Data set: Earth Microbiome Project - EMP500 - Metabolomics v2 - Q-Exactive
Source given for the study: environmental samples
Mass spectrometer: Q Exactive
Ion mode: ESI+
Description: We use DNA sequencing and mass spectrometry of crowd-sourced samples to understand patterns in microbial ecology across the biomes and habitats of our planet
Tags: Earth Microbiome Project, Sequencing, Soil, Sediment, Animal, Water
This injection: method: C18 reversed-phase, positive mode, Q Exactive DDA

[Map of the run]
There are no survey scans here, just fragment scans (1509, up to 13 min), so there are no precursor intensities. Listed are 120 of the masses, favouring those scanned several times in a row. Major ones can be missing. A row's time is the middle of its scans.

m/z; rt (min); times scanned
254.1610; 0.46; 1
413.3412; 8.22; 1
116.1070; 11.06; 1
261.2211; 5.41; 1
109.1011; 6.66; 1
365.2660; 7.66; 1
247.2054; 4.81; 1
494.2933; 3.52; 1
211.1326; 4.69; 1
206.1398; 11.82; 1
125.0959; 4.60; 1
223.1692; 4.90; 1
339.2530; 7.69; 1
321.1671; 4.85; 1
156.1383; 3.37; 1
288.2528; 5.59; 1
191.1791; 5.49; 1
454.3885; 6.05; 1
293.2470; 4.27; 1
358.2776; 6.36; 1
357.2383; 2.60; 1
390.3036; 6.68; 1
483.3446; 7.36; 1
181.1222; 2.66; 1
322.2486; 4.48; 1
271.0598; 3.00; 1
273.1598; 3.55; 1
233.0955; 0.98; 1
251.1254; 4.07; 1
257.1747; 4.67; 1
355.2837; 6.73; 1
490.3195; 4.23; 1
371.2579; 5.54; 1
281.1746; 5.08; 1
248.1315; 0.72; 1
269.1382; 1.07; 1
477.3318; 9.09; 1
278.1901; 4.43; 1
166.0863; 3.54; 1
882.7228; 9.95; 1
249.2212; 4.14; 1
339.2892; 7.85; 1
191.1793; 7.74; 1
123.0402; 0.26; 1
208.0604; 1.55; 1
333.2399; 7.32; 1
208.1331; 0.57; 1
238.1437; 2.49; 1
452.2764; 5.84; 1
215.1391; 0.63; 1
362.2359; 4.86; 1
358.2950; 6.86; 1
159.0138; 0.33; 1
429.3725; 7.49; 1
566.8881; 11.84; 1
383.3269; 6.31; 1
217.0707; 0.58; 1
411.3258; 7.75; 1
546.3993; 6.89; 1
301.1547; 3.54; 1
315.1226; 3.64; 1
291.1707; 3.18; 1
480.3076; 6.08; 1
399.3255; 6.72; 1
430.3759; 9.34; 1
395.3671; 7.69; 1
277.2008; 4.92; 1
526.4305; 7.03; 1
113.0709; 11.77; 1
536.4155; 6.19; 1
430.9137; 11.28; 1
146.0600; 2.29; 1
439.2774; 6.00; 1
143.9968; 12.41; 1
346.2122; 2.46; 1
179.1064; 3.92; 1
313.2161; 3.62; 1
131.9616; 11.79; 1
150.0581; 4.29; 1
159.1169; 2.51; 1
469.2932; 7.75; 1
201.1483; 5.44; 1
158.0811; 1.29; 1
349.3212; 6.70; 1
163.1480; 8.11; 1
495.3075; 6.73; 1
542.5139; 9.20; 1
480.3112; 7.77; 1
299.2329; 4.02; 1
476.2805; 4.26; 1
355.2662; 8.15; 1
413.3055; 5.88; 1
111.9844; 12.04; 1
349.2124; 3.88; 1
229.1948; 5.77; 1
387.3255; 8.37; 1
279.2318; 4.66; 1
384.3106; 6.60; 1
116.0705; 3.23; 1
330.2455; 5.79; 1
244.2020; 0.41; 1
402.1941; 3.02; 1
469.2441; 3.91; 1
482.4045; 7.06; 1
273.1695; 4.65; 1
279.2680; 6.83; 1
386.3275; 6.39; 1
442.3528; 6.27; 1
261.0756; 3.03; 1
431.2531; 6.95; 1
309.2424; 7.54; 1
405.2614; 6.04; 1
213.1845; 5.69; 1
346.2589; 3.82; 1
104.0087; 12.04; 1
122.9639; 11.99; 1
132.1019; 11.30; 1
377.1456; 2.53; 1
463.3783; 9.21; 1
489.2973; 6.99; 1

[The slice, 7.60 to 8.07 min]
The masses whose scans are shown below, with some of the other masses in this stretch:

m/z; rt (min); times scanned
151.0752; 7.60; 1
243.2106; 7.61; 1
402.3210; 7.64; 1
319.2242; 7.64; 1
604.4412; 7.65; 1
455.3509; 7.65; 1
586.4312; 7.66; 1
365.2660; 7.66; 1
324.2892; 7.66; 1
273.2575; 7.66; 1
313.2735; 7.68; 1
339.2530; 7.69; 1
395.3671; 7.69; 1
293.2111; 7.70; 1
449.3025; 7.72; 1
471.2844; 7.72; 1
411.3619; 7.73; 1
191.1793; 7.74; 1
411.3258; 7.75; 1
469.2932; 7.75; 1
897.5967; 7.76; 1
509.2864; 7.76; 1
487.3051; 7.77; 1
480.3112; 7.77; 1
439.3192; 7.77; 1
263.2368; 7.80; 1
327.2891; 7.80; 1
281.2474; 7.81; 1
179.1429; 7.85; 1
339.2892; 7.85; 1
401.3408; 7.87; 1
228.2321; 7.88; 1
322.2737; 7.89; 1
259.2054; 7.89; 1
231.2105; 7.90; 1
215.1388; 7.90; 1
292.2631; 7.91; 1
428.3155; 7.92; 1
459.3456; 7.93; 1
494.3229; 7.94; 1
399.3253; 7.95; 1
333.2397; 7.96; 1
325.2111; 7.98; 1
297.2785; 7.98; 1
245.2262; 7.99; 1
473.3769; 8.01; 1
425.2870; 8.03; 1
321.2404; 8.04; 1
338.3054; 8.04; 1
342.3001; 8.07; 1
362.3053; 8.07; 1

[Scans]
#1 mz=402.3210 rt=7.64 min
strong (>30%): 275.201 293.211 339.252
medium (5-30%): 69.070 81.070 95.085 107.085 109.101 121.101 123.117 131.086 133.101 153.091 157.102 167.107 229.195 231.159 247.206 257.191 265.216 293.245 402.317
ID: Likely formula C22H40O5 ([M+NH4]+, ion C22H44NO5+). Some main peaks are unassigned, so the spectrum may be mixed.

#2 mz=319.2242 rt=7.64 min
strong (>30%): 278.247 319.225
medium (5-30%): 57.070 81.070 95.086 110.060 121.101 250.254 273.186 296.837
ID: Composition C18H32NaO3+; not identified further. Another ion of the same compound would help confirm this.

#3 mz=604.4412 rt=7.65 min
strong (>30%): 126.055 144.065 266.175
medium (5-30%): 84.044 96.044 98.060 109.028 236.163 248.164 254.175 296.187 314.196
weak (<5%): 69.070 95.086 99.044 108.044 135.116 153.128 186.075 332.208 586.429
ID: Ion formula probably C32H62NO9+.
Annotated peaks:
  69.070: C5H9+
  84.044: C4H6NO+
  96.044: C5H6NO+
  98.060: C5H8NO+
  109.028: C6H5O2+
  126.055: C6H8NO2+
  135.116: C10H15+
  144.065: C6H10NO3+
  186.075: C8H12NO4+
  236.163: C14H22NO2+
  248.164: C15H22NO2+
  254.175: C14H24NO3+
  266.175: C15H24NO3+
  314.196: C16H28NO5+

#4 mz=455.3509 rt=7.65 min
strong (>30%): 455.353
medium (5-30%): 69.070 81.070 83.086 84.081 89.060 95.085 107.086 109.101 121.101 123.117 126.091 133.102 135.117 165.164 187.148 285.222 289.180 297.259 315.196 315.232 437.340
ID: Precursor loses H2O to 437.340. Low-mass fragments fit 135.117 C10H15+, 133.102 C10H13+, 126.091 C7H12NO+, 123.117 C9H15+, 109.101 C8H13+, 107.086 C8H11+, 95.085 C7H11+, 89.060 C4H9O2+, 84.081 C5H10N+, 83.086 C6H11+, 81.070 C6H9+, 69.070 C5H9+. Commonly read as 89.060 (polyethylene glycol unit), 84.081 (lysine or pipecolate immonium), though other structures fit. No formula scored well. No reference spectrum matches.

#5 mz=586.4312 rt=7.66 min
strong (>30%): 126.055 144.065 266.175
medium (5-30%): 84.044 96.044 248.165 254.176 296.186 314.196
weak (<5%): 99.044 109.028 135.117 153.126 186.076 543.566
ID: Ion formula probably C32H60NO8+.
Annotated peaks:
  84.044: C4H6NO+
  96.044: C5H6NO+
  126.055: C6H8NO2+
  144.065: C6H10NO3+
  248.165: C15H22NO2+
  254.176: C14H24NO3+
  266.175: C15H24NO3+
  296.186: C16H26NO4+
  314.196: C16H28NO5+

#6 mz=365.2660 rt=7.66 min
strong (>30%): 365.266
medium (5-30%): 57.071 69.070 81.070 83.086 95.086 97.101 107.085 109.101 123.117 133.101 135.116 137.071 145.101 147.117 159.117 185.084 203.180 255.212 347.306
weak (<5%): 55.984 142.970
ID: Ion formula probably C20H38NaO4+. Another ion of the same compound would help confirm this.
Annotated peaks:
  57.071: C4H9+
  69.070: C5H9+
  81.070: C6H9+
  83.086: C6H11+
  95.086: C7H11+
  97.101: C7H13+
  107.085: C8H11+
  109.101: C8H13+
  123.117: C9H15+
  133.101: C10H13+
  135.116: C10H15+
  145.101: C11H13+
  147.117: C11H15+
  159.117: C12H15+
  255.212: C19H27+
  365.266: precursor

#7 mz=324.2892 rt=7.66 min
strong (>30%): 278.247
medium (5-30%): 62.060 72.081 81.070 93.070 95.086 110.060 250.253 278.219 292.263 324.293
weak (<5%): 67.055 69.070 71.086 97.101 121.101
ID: A weak lead: NAE 18:2, C20H37NO2, [M+H]+.
Annotated peaks:
  62.060: C2H8NO+
  67.055: C5H7+
  72.081: C4H10N+
  81.070: C6H9+
  93.070: C7H9+
  95.086: C7H11+
  110.060: C6H8NO+
  250.253: C17H32N+
  278.247: C18H32NO+
  292.263: C19H34NO+
  324.293: precursor

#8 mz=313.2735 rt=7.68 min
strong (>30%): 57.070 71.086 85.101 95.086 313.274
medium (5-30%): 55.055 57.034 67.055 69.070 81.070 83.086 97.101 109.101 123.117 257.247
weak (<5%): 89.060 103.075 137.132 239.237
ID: Likely the lipid MG 16:0 (C19H38O4, [M+H-H2O]+).
Annotated peaks:
  55.055: C4H7+
  57.034: C3H5O+
  57.070: C4H9+
  67.055: C5H7+
  69.070: C5H9+
  71.086: C5H11+
  81.070: C6H9+
  83.086: C6H11+
  85.101: C6H13+
  95.086: C7H11+
  97.101: C7H13+
  103.075: C5H11O2+
  109.101: C8H13+
  123.117: C9H15+
  257.247: C16H33O2+
  313.274: precursor

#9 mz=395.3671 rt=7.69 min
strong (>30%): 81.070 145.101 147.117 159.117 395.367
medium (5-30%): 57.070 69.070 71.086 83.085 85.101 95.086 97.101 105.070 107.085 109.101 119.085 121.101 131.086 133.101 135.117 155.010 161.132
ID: Likely formula C29H50O2 ([M+H-2H2O]+, ion C29H47+). Likely class: Steroids and steroid derivatives.
Annotated peaks:
  57.070: C4H9+
  69.070: C5H9+
  71.086: C5H11+
  81.070: C6H9+
  83.085: C6H11+
  85.101: C6H13+
  95.086: C7H11+
  97.101: C7H13+
  105.070: C8H9+
  107.085: C8H11+
  109.101: C8H13+
  119.085: C9H11+
  131.086: C10H11+
  133.101: C10H13+
  135.117: C10H15+
  145.101: C11H13+
  147.117: C11H15+
  159.117: C12H15+
  161.132: C12H17+
  395.367: precursor

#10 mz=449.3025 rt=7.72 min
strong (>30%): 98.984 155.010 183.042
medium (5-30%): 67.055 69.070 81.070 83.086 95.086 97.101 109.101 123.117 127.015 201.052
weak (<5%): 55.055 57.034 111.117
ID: A weak lead: LPA O-20:2, C23H45O6P, [M+H]+.
Annotated peaks:
  55.055: C4H7+
  57.034: C3H5O+
  67.055: C5H7+
  69.070: C5H9+
  81.070: C6H9+
  83.086: C6H11+
  95.086: C7H11+
  97.101: C7H13+
  98.984: H4O4P+
  109.101: C8H13+
  123.117: C9H15+
  127.015: C2H8O4P+
  155.010: C3H8O5P+
  183.042: C5H12O5P+
  201.052: C5H14O6P+

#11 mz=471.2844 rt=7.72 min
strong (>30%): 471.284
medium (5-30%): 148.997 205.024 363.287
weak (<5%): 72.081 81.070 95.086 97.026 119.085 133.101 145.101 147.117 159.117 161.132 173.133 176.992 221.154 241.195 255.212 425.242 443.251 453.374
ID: Comes out with scan 10, and the two masses fit one molecule, C23H45O6P, as [M+H]+ there and [M+Na]+ here. The ion is then C23H45NaO6P+.
Annotated peaks:
  81.070: C6H9+
  95.086: C7H11+
  97.026: C3H6NaO2+
  119.085: C9H11+
  133.101: C10H13+
  145.101: C11H13+
  148.997: C2H7NaO4P+
  161.132: C12H17+
  173.133: C13H17+
  176.992: C3H7NaO5P+
  205.024: C5H11NaO5P+
  221.154: C14H21O2+
  241.195: C18H25+
  363.287: C21H40NaO3+
  425.242: C21H39NaO5P+
  471.284: precursor
Candidates for C23H45O6P [M+Na]+, with the chance of each:
  CCCCCCCCC=CCCCCCCCC1OCC(COP(=O)(OC)OC)O1: 6%
  CCCCCCCCC=CCCCCCCCC1OCC(COP(=O)(O)OCC)O1 (in silico): 4%
  not listed: 90%

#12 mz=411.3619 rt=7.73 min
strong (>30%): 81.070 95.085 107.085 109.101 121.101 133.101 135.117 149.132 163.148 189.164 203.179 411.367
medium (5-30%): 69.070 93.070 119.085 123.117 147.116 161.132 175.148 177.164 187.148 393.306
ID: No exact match. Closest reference: 24(S)-hydroxycholesterol, CC(C)C(O)CCC(C)C1CCC2C3CC=C4CC(O)CCC4(C)C3CCC12C ([M+H-H2O]+ 385.3465), shifted by +26.0157 (+C2H2). 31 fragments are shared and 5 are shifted. Ion formula C29H47O+. Reads as C2H2 more (two carbons and a double bond). Treat the relationship as a lead only.
Annotated peaks:
  69.070: C5H9+
  81.070: C6H9+
  93.070: C7H9+
  95.085: C7H11+
  107.085: C8H11+
  109.101: C8H13+
  119.085: C9H11+
  123.117: C9H15+
  133.101: C10H13+
  135.117: C10H15+
  147.116: C11H15+
  149.132: C11H17+
  161.132: C12H17+
  163.148: C12H19+
  175.148: C13H19+
  177.164: C13H21+
  187.148: C14H19+
  189.164: C14H21+
  203.179: C15H23+

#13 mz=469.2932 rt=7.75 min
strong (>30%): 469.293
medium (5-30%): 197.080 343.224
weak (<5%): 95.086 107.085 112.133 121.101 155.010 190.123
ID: A weak lead: LPG O-16:1, C22H45O8P, [M+H]+. This scan alone may not settle the call.
Annotated peaks:
  95.086: C7H11+
  107.085: C8H11+
  155.010: C3H8O5P+
  197.080: C10H13O4+
  343.224: C15H36O6P+
  469.293: precursor

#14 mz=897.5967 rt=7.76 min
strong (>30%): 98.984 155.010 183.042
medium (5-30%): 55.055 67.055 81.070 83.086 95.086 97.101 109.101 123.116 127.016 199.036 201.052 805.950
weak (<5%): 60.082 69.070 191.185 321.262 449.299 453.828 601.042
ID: Elutes with scan 10, and the two masses fit one molecule, C23H45O6P, as [M+H]+ there and [2M+H]+ here. The ion is then C46H91O12P2+.
Annotated peaks:
  55.055: C4H7+
  67.055: C5H7+
  81.070: C6H9+
  83.086: C6H11+
  95.086: C7H11+
  97.101: C7H13+
  98.984: H4O4P+
  109.101: C8H13+
  123.116: C9H15+
  127.016: C2H8O4P+
  155.010: C3H8O5P+
  183.042: C5H12O5P+
  199.036: C5H12O6P+
  201.052: C5H14O6P+

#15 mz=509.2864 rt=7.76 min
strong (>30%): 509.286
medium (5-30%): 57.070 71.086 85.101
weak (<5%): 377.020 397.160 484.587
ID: Low-mass fragments fit 85.101 C6H13+, 71.086 C5H11+. No formula scored well. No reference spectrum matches.

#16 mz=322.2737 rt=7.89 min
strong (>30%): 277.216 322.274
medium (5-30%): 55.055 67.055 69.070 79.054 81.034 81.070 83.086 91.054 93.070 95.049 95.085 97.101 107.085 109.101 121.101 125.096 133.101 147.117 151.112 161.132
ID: Composition C20H36NO2+; not identified further.
Annotated peaks:
  55.055: C4H7+
  67.055: C5H7+
  69.070: C5H9+
  79.054: C6H7+
  81.034: C5H5O+
  81.070: C6H9+
  83.086: C6H11+
  91.054: C7H7+
  93.070: C7H9+
  95.049: C6H7O+
  95.085: C7H11+
  97.101: C7H13+
  107.085: C8H11+
  109.101: C8H13+
  125.096: C8H13O+
  133.101: C10H13+
  147.117: C11H15+
  151.112: C10H15O+
  161.132: C12H17+
  277.216: C18H29O2+
  322.274: precursor

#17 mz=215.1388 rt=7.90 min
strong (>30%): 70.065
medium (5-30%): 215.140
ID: Likely formula C10H18N2O3 ([M+H]+, ion C10H19N2O3+). Likely class: Carboxylic acids and derivatives.
Annotated peaks:
  70.065: C4H8N+
  215.140: precursor
Candidates for C10H18N2O3 [M+H]+, with the chance of each:
  H-Pro-Val-OH, CC(C)C(NC(=O)C1CCCN1)C(=O)O: 12%
  not listed: 88%

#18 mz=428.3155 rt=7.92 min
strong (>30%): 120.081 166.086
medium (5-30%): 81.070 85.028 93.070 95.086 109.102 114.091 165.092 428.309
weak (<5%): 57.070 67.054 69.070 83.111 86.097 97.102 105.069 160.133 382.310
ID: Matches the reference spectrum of FA 18:2 amide of phenylalanine: C27H41NO3, ion [M+H]+. The chain is known only by its carbons and double bonds.
Annotated peaks:
  57.070: C4H9+
  67.054: C5H7+
  69.070: C5H9+
  81.070: C6H9+
  85.028: C4H5O2+
  93.070: C7H9+
  95.086: C7H11+
  97.102: C7H13+
  105.069: C8H9+
  109.102: C8H13+
  120.081: C8H10N+
  166.086: C9H12NO2+
  382.310: C26H40NO+

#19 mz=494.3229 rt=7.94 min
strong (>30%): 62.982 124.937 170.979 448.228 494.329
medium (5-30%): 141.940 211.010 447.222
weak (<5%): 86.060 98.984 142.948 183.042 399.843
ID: Ion formula probably C29H45NNaO4+. Another ion of the same compound would help confirm this. Some main peaks are unassigned, so the spectrum may be mixed.

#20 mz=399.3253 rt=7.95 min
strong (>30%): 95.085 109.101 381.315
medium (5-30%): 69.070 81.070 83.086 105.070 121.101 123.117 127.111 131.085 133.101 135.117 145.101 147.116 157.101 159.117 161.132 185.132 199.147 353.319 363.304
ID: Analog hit: cholestan-6-oxo-3,5-diol (LMST01010126) | CC(C)CCCC(C)C1CCC2C3CC(=O)C4(O)CC(O)CCC4(C)C3CCC12C | [M+H-H2O]+ | delta -2.0157 | -H2. (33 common, 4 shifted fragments) Ion formula C27H43O2+. The link is tentative.
Annotated peaks:
  69.070: C5H9+
  81.070: C6H9+
  83.086: C6H11+
  95.085: C7H11+
  105.070: C8H9+
  109.101: C8H13+
  123.117: C9H15+
  131.085: C10H11+
  133.101: C10H13+
  135.117: C10H15+
  145.101: C11H13+
  147.116: C11H15+
  157.101: C12H13+
  159.117: C12H15+
  161.132: C12H17+
  185.132: C14H17+
  199.147: C15H19+
  363.304: C27H39+
  381.315: C27H41O+

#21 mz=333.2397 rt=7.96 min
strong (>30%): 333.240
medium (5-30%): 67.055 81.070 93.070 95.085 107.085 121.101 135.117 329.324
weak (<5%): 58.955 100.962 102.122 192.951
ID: Composition C19H34NaO3+; not identified further. Another ion of the same compound would help confirm this.
Annotated peaks:
  67.055: C5H7+
  81.070: C6H9+
  93.070: C7H9+
  95.085: C7H11+
  107.085: C8H11+
  135.117: C10H15+
  333.240: precursor

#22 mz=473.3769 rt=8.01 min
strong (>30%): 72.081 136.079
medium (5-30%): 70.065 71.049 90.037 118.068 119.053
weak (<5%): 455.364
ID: Ion formula probably C26H53N2O3S+.
Annotated peaks:
  70.065: C4H8N+
  71.049: C4H7O+
  72.081: C4H10N+
  90.037: C3H8NS+
  118.068: C5H12NS+
  119.053: C5H11OS+
  136.079: C5H14NOS+

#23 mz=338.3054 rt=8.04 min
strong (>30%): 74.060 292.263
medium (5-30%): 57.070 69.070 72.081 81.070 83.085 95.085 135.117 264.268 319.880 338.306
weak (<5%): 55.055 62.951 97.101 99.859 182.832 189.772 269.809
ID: Composition C21H40NO2+; not identified further.
Annotated peaks:
  55.055: C4H7+
  57.070: C4H9+
  69.070: C5H9+
  72.081: C4H10N+
  74.060: C3H8NO+
  81.070: C6H9+
  83.085: C6H11+
  95.085: C7H11+
  97.101: C7H13+
  135.117: C10H15+
  264.268: C18H34N+
  292.263: C19H34NO+
  338.306: precursor
Candidates for C21H39NO2 [M+H]+, with the chance of each:
  N-(2-oxopropyl)octadec-9-enamide, CCCCCCCCC=CCCCCCCCC(=O)NCC(C)=O: 15%
  N-(3-oxopropyl)octadec-9-enamide, CCCCCCCCC=CCCCCCCCC(=O)NCCC=O: 6%
  N-[(1R,2R)-2-hydroxycyclopropyl]octadec-9-enamide, CCCCCCCCC=CCCCCCCCC(=O)NC1CC1O: 6%
  not listed: 73%

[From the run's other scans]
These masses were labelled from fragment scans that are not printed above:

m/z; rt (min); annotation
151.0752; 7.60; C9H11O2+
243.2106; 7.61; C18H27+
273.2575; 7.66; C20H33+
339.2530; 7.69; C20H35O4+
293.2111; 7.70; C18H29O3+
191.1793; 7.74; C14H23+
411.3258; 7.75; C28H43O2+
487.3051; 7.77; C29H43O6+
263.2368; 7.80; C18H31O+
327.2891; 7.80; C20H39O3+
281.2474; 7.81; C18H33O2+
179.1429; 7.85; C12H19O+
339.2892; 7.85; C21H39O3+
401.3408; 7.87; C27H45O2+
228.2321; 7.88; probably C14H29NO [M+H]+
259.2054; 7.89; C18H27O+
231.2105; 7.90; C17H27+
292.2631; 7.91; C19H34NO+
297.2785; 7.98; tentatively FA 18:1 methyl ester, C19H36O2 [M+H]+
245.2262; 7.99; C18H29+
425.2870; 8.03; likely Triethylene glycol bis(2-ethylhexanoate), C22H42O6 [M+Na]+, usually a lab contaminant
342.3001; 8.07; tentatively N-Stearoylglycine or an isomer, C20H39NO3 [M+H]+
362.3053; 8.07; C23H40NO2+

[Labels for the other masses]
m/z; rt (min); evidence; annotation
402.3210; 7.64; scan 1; probably C22H40O5 [M+NH4]+ (the spectrum may be mixed)
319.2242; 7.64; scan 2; probably C18H32NaO3+
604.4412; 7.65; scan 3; tentatively C32H62NO9+
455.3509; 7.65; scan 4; unknown
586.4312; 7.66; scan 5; tentatively C32H60NO8+
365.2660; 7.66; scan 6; tentatively C20H38NaO4+
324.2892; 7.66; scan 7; tentatively NAE 18:2, C20H37NO2 [M+H]+
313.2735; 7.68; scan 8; likely MG 16:0, C19H38O4 [M+H-H2O]+
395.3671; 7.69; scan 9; probably C29H50O2 [M+H-2H2O]+
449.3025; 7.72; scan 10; tentatively LPA O-20:2, C23H45O6P [M+H]+
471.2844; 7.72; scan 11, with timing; probably [M+Na]+ of the molecule that gives 449.3025 (tentatively LPA O-20:2)
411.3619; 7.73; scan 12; C29H47O+
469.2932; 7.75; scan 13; tentatively LPG O-16:1, C22H45O8P [M+H]+
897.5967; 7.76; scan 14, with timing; probably [2M+H]+ of the molecule that gives 449.3025 (tentatively LPA O-20:2)
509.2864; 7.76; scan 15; unknown
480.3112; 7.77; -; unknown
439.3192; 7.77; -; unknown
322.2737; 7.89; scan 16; C20H36NO2+
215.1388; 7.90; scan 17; probably C10H18N2O3 [M+H]+
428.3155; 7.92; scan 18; putatively FA 18:2 amide of phenylalanine, C27H41NO3 [M+H]+
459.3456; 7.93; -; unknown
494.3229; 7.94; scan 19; tentatively C29H45NNaO4+ (the spectrum may be mixed)
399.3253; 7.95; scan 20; C27H43O2+
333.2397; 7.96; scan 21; probably C19H34NaO3+
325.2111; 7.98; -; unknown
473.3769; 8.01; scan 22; tentatively C26H53N2O3S+
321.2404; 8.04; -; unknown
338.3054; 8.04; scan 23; C21H40NO2+

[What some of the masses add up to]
- At 7.72 min, 3 masses probably come from one molecule, tentatively LPA O-20:2 (C23H45O6P): 449.3025 [M+H]+, 471.2844 [M+Na]+ and 897.5967 [2M+H]+.